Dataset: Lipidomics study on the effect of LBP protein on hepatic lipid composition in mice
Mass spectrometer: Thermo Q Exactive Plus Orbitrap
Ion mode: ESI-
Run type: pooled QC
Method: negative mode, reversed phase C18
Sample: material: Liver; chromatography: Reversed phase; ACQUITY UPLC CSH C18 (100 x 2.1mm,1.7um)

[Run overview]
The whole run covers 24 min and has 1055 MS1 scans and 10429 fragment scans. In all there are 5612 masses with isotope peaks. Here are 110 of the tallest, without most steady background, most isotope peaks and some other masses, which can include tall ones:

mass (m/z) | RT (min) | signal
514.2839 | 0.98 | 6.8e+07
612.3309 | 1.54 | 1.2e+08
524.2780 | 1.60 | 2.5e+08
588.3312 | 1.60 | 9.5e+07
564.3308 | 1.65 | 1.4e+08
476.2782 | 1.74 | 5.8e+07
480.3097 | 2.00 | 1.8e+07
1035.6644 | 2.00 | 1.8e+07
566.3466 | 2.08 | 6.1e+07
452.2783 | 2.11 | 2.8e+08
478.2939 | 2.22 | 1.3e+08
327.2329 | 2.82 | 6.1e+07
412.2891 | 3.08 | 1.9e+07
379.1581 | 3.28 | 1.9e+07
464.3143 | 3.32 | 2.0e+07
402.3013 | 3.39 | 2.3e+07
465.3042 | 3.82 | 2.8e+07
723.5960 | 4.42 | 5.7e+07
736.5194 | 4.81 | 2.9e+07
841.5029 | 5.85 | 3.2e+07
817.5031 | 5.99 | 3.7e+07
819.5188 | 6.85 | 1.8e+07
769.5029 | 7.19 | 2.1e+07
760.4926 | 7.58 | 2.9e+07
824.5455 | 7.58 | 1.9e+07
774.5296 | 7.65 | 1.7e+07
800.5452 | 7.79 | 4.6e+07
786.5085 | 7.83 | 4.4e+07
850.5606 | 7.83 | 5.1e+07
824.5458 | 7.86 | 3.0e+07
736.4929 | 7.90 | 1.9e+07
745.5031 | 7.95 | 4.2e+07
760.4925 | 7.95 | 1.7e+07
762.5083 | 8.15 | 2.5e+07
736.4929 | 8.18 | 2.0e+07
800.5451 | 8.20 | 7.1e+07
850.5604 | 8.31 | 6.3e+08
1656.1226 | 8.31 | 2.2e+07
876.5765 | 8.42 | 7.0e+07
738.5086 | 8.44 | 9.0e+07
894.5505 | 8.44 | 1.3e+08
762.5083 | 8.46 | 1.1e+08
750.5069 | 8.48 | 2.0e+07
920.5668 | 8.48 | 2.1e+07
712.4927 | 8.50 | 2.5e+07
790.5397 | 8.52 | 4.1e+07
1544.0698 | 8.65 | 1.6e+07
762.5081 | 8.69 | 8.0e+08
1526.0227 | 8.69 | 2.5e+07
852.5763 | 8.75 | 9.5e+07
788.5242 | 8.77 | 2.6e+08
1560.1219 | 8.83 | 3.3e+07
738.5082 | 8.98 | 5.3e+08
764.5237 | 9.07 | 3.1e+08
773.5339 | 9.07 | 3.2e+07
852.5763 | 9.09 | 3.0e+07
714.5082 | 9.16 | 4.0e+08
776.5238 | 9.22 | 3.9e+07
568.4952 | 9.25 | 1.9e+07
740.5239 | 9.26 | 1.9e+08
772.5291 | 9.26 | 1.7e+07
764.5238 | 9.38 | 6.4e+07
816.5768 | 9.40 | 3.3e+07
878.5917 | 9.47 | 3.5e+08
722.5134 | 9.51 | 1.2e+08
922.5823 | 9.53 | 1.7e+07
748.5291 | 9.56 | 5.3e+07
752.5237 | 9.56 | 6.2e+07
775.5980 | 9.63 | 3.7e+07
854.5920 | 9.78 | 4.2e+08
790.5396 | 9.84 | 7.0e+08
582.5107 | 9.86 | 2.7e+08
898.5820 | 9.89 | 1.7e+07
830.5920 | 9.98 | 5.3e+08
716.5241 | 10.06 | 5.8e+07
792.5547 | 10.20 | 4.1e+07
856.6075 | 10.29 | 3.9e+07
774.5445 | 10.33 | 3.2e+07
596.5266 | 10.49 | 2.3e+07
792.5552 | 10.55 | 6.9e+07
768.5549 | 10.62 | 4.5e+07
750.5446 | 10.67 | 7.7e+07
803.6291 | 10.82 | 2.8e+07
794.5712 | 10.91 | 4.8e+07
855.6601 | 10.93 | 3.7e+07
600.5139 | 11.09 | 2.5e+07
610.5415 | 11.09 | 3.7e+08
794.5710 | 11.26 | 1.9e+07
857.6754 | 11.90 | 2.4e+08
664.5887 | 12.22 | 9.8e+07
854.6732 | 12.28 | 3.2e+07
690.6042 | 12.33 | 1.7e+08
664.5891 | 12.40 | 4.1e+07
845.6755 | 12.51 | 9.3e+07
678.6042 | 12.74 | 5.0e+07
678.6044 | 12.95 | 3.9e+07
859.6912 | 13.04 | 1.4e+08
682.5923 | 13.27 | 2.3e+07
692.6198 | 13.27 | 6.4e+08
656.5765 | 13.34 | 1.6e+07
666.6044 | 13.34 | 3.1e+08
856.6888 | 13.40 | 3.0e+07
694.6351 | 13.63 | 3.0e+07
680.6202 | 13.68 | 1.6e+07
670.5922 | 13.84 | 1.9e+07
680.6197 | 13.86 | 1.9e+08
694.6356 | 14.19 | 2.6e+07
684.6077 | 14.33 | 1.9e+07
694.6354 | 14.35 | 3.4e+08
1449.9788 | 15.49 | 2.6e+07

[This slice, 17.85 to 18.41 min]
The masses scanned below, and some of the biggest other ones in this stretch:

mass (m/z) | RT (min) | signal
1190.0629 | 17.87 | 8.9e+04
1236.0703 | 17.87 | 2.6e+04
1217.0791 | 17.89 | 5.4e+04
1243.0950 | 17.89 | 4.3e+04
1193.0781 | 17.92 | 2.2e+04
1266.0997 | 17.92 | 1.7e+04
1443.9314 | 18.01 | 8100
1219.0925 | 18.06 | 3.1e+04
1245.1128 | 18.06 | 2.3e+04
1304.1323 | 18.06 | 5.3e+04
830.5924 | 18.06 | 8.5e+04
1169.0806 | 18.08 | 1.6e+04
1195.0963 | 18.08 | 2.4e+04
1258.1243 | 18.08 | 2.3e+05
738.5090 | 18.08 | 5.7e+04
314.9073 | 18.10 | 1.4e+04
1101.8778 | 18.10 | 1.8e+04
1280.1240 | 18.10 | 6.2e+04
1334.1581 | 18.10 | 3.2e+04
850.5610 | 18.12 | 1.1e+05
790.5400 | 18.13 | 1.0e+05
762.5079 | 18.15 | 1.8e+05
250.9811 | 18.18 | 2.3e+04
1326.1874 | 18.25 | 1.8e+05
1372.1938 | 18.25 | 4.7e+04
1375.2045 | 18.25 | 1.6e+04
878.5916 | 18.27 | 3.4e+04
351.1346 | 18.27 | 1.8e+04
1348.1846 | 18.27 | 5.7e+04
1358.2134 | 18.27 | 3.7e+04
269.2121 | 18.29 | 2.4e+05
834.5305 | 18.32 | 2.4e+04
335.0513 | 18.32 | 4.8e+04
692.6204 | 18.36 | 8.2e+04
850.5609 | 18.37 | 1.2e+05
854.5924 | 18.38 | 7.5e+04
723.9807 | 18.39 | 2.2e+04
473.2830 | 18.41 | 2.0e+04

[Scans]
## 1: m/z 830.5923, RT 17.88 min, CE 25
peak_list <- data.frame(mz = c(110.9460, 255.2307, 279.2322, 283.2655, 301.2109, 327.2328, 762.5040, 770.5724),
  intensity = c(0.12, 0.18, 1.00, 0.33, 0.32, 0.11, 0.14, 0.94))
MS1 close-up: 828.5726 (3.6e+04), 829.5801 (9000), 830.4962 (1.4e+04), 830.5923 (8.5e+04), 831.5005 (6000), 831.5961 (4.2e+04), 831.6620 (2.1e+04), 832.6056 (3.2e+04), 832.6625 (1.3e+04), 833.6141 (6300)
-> Lipid: PC 18:0_18:2 (C44H84NO8P, [M+HCOO]-).
Peak formulas, by exact mass: 279.2322 C18H31O2- | 327.2328 C22H31O2-

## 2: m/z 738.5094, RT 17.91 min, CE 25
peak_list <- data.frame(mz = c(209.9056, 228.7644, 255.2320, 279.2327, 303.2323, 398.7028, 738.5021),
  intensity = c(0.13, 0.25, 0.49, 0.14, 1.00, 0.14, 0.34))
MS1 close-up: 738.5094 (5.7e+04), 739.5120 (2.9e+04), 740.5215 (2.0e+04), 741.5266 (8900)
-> Likely formula C41H74NO8P ([M-H]-, ion C41H73NO8P-). Likely class: Glycerophospholipids.
Peak formulas, by exact mass: 255.2320 C16H31O2- | 279.2327 C18H31O2- | 303.2323 C20H31O2- | 738.5021 precursor

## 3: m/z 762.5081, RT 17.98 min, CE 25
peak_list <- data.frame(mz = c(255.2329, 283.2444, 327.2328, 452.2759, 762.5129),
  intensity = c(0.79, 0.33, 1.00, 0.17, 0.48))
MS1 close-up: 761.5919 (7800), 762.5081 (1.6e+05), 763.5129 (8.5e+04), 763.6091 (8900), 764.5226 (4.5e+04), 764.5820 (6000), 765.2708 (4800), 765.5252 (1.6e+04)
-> Likely formula C43H74NO8P ([M-H]-, ion C43H73NO8P-). Likely class: Glycerophospholipids.
Peak formulas, by exact mass: 255.2329 C16H31O2- | 327.2328 C22H31O2- | 762.5129 precursor

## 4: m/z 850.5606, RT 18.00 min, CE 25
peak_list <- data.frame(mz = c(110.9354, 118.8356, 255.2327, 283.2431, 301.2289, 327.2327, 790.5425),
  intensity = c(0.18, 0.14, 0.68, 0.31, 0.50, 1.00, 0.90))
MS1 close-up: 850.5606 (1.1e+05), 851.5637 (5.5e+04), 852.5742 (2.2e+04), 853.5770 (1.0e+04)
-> phosphatidylcholine; PC 16:0_22:6; C46H80NO8P; [M+HCOO]-.
Peak formulas, by exact mass: 255.2327 C16H31O2- | 283.2431 C21H31- | 327.2327 C22H31O2-

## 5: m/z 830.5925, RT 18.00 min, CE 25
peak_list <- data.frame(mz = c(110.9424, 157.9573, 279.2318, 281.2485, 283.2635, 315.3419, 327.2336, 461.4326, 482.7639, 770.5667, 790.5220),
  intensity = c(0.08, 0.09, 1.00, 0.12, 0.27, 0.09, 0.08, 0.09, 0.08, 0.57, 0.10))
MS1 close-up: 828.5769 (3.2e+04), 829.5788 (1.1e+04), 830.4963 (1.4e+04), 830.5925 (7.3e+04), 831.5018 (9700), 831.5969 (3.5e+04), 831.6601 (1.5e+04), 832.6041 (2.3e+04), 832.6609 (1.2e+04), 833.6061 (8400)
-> Lipid: PC 36:2 (C44H84NO8P, [M+HCOO]-).
Peak formulas, by exact mass: 279.2318 C18H31O2- | 281.2485 C18H33O2- | 283.2635 C18H35O2- | 327.2336 C22H31O2-

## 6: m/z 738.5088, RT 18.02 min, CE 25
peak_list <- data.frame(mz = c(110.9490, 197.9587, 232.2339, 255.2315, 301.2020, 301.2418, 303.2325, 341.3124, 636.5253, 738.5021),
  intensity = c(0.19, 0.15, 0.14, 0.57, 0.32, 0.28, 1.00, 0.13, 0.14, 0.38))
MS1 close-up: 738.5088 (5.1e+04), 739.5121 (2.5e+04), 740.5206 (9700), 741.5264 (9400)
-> Likely formula C41H74NO8P ([M-H]-, ion C41H73NO8P-). Likely class: Glycerophospholipids.
Peak formulas, by exact mass: 301.2020 C16H29O5- | 301.2418 C20H31NO-• | 303.2325 C20H31O2- | 636.5253 C39H73O4P-• | 738.5021 precursor

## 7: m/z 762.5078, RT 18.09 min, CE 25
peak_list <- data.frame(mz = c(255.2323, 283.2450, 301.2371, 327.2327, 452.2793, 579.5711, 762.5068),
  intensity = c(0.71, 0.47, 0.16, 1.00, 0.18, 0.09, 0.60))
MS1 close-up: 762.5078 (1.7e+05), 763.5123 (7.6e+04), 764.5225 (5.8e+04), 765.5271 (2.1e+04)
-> Likely formula C43H74NO8P ([M-H]-, ion C43H73NO8P-). Likely class: Glycerophospholipids.
Peak formulas, by exact mass: 255.2323 C16H31O2- | 327.2327 C22H31O2- | 452.2793 C28H38NO4- | 762.5068 precursor

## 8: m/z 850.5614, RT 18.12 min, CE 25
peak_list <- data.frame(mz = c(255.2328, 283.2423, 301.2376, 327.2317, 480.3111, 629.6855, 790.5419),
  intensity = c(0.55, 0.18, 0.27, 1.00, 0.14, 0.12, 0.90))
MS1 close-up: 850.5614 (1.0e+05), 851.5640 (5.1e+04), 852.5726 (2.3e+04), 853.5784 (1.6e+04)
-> The fragments point to phosphatidylcholine: PC 16:0_22:6, C46H80NO8P, [M+HCOO]-.
Peak formulas, by exact mass: 255.2328 C16H31O2- | 283.2423 C21H31- | 301.2376 C17H33O4- | 480.3111 C30H42NO4-

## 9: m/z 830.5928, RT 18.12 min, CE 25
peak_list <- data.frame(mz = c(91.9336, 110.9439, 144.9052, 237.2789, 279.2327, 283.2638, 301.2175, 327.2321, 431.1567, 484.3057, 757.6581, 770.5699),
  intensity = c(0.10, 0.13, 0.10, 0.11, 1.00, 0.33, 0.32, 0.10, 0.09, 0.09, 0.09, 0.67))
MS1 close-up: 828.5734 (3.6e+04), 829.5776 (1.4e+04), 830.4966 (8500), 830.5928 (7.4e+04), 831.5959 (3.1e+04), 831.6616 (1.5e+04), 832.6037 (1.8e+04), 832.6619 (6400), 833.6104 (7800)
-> Lipid: PC 18:0_18:2 (C44H84NO8P, [M+HCOO]-).
Peak formulas, by exact mass: 279.2327 C18H31O2- | 283.2638 C18H35O2- | 301.2175 C20H29O2- | 327.2321 C22H31O2- | 770.5699 C43H81NO8P- (C2H4O2 lost)

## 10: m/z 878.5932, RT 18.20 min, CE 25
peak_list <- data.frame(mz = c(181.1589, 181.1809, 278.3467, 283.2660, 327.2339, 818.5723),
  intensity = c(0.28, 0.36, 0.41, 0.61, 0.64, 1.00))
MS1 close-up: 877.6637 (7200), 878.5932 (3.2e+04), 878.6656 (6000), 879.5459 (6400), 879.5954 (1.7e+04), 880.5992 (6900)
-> [M+HCOO]- of PC 40:6, C48H84NO8P.
Peak formulas, by exact mass: 181.1589 C12H21O- | 818.5723 C47H81NO8P- (C2H4O2 lost)

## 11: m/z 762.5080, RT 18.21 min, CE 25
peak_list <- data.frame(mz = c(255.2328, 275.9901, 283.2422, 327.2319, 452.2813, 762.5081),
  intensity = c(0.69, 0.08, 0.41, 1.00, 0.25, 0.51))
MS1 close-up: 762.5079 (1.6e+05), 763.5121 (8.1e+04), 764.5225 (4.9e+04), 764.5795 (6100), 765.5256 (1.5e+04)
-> Likely formula C43H74NO8P ([M-H]-, ion C43H73NO8P-). Likely class: Glycerophospholipids.
Peak formulas, by exact mass: 255.2328 C16H31O2- | 283.2422 C21H31- | 327.2319 C22H31O2- | 452.2813 C28H38NO4- | 762.5081 precursor

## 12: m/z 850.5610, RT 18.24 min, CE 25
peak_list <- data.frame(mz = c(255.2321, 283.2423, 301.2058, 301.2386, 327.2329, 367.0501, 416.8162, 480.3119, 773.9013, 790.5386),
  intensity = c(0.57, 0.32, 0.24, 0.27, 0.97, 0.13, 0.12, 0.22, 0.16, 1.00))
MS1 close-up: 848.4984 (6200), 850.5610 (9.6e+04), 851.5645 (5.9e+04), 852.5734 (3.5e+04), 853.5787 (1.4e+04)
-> Lipid: PC 16:0_22:6 (C46H80NO8P, [M+HCOO]-).
Peak formulas, by exact mass: 255.2321 C16H31O2- | 283.2423 C21H31- | 301.2386 C17H33O4- | 327.2329 C22H31O2- | 480.3119 C30H42NO4- | 790.5386 C45H77NO8P- (C2H4O2 lost)

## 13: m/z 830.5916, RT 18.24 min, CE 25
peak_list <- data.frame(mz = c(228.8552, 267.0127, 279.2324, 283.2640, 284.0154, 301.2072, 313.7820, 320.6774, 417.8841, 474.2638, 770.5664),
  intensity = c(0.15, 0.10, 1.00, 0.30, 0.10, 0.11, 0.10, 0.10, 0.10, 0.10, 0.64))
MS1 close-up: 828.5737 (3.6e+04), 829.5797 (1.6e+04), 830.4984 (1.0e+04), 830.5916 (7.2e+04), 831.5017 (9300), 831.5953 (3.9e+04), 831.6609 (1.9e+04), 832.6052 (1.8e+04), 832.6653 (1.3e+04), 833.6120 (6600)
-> Level 3: PC 18:0_18:2 | C44H84NO8P | [M+HCOO]-.
Peak formulas, by exact mass: 279.2324 C18H31O2- | 283.2640 C18H35O2-

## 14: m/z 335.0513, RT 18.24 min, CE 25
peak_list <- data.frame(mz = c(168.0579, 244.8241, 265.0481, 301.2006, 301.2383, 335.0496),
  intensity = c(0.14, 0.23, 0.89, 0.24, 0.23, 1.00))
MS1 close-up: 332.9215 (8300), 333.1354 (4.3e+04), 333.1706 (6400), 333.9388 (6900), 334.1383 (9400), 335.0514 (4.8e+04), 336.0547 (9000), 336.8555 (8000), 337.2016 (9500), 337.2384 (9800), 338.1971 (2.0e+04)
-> [M-H]- of C15H10F6O2: Bisphenol AF, Oc1ccc(C(c2ccc(O)cc2)(C(F)(F)F)C(F)(F)F)cc1, or an isomer much like it. Likely class: Benzene and substituted derivatives.
Possible structures for C15H10F6O2 [M-H]- (probability): 0.46 Bisphenol AF, Oc1ccc(C(c2ccc(O)cc2)(C(F)(F)F)C(F)(F)F)cc1 | 0.54 not listed
Peak formulas, by exact mass: 168.0579 C12H8O-• | 265.0481 C14H8F3O2- (CHF3 lost) | 335.0496 precursor

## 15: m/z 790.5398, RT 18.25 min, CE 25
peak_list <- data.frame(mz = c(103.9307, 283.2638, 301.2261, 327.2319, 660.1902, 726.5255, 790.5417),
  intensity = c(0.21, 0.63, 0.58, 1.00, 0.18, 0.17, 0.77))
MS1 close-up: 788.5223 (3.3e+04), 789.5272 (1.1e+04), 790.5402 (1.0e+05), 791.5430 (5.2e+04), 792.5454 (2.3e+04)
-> Likely formula C45H78NO8P ([M-H]-, ion C45H77NO8P-). Likely class: Glycerophospholipids.
Peak formulas, by exact mass: 283.2638 C18H35O2- | 327.2319 C22H31O2- | 790.5417 precursor

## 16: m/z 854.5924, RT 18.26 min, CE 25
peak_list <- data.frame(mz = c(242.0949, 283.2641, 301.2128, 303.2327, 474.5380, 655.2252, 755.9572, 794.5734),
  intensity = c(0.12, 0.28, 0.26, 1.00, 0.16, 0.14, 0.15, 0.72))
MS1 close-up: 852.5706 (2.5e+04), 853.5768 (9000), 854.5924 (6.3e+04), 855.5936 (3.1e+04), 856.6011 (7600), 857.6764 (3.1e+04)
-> [M+HCOO]- of PC 18:0_20:4, C46H84NO8P (rule-based lipid annotation).
Peak formulas, by exact mass: 242.0949 C11H17NO3P- | 283.2641 C18H35O2- | 303.2327 C20H31O2-

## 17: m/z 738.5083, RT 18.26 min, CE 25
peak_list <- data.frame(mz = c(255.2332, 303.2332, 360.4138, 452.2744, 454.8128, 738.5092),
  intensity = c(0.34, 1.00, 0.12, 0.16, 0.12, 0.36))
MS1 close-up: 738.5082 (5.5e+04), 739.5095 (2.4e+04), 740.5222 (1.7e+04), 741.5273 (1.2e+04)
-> [M-H]- of PE 36:4, C41H74NO8P.
Peak formulas, by exact mass: 255.2332 C16H31O2- | 303.2332 C20H31O2- | 738.5092 precursor

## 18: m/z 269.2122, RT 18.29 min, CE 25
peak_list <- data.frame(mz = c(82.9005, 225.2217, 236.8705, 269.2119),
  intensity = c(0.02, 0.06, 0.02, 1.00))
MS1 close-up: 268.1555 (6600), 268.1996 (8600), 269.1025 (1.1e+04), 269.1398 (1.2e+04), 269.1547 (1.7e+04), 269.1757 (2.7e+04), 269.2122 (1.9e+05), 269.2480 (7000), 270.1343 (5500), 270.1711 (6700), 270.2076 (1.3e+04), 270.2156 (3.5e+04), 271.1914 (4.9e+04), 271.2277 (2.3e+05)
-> Ion formula C16H29O3-; adduct and structure open.
Peak formulas, by exact mass: 225.2217 C15H29O- (CO2 lost) | 269.2119 precursor

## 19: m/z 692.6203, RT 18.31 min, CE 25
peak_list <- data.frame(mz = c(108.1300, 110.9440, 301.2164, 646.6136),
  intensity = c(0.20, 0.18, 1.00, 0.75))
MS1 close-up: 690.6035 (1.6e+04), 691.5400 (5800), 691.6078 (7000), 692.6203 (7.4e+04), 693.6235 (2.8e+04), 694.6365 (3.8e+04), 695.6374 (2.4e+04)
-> Ion formula C43H82NO5-; adduct and structure open. Likely class: Sphingolipids.
Peak formulas, by exact mass: 301.2164 C20H29O2- | 646.6136 C42H80NO3- (CH2O2 lost)

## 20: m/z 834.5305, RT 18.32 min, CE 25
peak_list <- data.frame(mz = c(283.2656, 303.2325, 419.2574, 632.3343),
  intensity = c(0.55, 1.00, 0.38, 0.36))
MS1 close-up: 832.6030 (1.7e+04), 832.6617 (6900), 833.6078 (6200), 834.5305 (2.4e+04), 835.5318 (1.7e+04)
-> Ion formula C46H77NO10P-; adduct and structure open. Likely class: Glycerophospholipids.
Peak formulas, by exact mass: 303.2325 C20H31O2- | 419.2574 C21H40O6P- | 632.3343 C34H51NO8P-

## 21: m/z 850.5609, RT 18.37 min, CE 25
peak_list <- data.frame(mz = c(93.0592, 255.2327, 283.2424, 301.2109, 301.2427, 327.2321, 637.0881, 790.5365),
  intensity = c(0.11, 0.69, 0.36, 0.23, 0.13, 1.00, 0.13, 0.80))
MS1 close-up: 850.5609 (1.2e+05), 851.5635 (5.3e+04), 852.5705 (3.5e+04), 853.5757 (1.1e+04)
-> Fragments are those of a phosphatidylcholine. Mass fits PC 16:0_22:6, C46H80NO8P, as [M+HCOO]-. Chain lengths come from the fragments; sn-positions and double-bond positions are open.
Peak formulas, by exact mass: 93.0592 C6H7N-• | 255.2327 C16H31O2- | 283.2424 C21H31- | 327.2321 C22H31O2- | 790.5365 C45H77NO8P- (C2H4O2 lost)

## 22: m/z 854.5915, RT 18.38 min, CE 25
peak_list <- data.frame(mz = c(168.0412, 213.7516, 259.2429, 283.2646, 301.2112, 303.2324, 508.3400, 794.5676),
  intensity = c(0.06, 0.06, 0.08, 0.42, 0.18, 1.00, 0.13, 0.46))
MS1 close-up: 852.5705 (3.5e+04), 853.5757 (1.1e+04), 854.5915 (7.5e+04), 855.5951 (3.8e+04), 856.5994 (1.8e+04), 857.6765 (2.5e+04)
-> [M+HCOO]- of PC 18:0_20:4, C46H84NO8P (rule-based lipid annotation).
Peak formulas, by exact mass: 259.2429 C19H31- | 283.2646 C18H35O2- | 303.2324 C20H31O2- | 508.3400 C25H51NO7P- | 794.5676 C45H81NO8P- (C2H4O2 lost)

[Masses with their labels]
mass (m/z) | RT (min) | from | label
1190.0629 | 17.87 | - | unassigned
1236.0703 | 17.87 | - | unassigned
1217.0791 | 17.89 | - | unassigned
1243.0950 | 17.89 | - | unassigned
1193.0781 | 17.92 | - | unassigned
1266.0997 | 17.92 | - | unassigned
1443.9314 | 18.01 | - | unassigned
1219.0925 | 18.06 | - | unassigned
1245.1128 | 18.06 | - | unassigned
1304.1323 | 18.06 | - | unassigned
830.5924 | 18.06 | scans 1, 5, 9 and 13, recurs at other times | PC 18:0_18:2, C44H84NO8P [M+HCOO]- (perhaps background, or a peak's tail)
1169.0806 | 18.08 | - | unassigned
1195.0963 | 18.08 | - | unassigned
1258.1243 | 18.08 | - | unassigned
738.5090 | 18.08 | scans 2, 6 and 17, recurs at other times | PE 36:4, C41H74NO8P [M-H]- (perhaps background, or a peak's tail)
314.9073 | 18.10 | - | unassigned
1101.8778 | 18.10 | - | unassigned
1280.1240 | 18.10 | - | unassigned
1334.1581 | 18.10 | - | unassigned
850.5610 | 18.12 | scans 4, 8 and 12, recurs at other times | PC 16:0_22:6, C46H80NO8P [M+HCOO]- (perhaps background, or a peak's tail)
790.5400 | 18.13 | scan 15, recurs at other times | probably C45H78NO8P [M-H]- (perhaps background, or a peak's tail)
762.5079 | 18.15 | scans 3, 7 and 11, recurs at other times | probably C43H74NO8P [M-H]- (perhaps background, or a peak's tail)
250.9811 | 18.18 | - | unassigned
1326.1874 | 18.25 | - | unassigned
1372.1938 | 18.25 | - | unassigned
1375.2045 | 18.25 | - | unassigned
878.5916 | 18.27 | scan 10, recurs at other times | PC 40:6, C48H84NO8P [M+HCOO]- (perhaps background, or a peak's tail)
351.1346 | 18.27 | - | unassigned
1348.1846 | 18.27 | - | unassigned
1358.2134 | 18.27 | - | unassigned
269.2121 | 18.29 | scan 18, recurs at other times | C16H29O3- (perhaps background, or a peak's tail)
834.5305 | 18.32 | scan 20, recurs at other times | C46H77NO10P- (perhaps background, or a peak's tail)
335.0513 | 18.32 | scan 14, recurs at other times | Bisphenol AF or an isomer, C15H10F6O2 [M-H]-, usually a lab contaminant (perhaps background, or a peak's tail)
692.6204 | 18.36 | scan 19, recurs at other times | C43H82NO5- (perhaps background, or a peak's tail)
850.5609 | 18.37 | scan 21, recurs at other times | PC 16:0_22:6, C46H80NO8P [M+HCOO]- (perhaps background, or a peak's tail)
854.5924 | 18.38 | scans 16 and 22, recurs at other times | PC 18:0_20:4, C46H84NO8P [M+HCOO]- (perhaps background, or a peak's tail)
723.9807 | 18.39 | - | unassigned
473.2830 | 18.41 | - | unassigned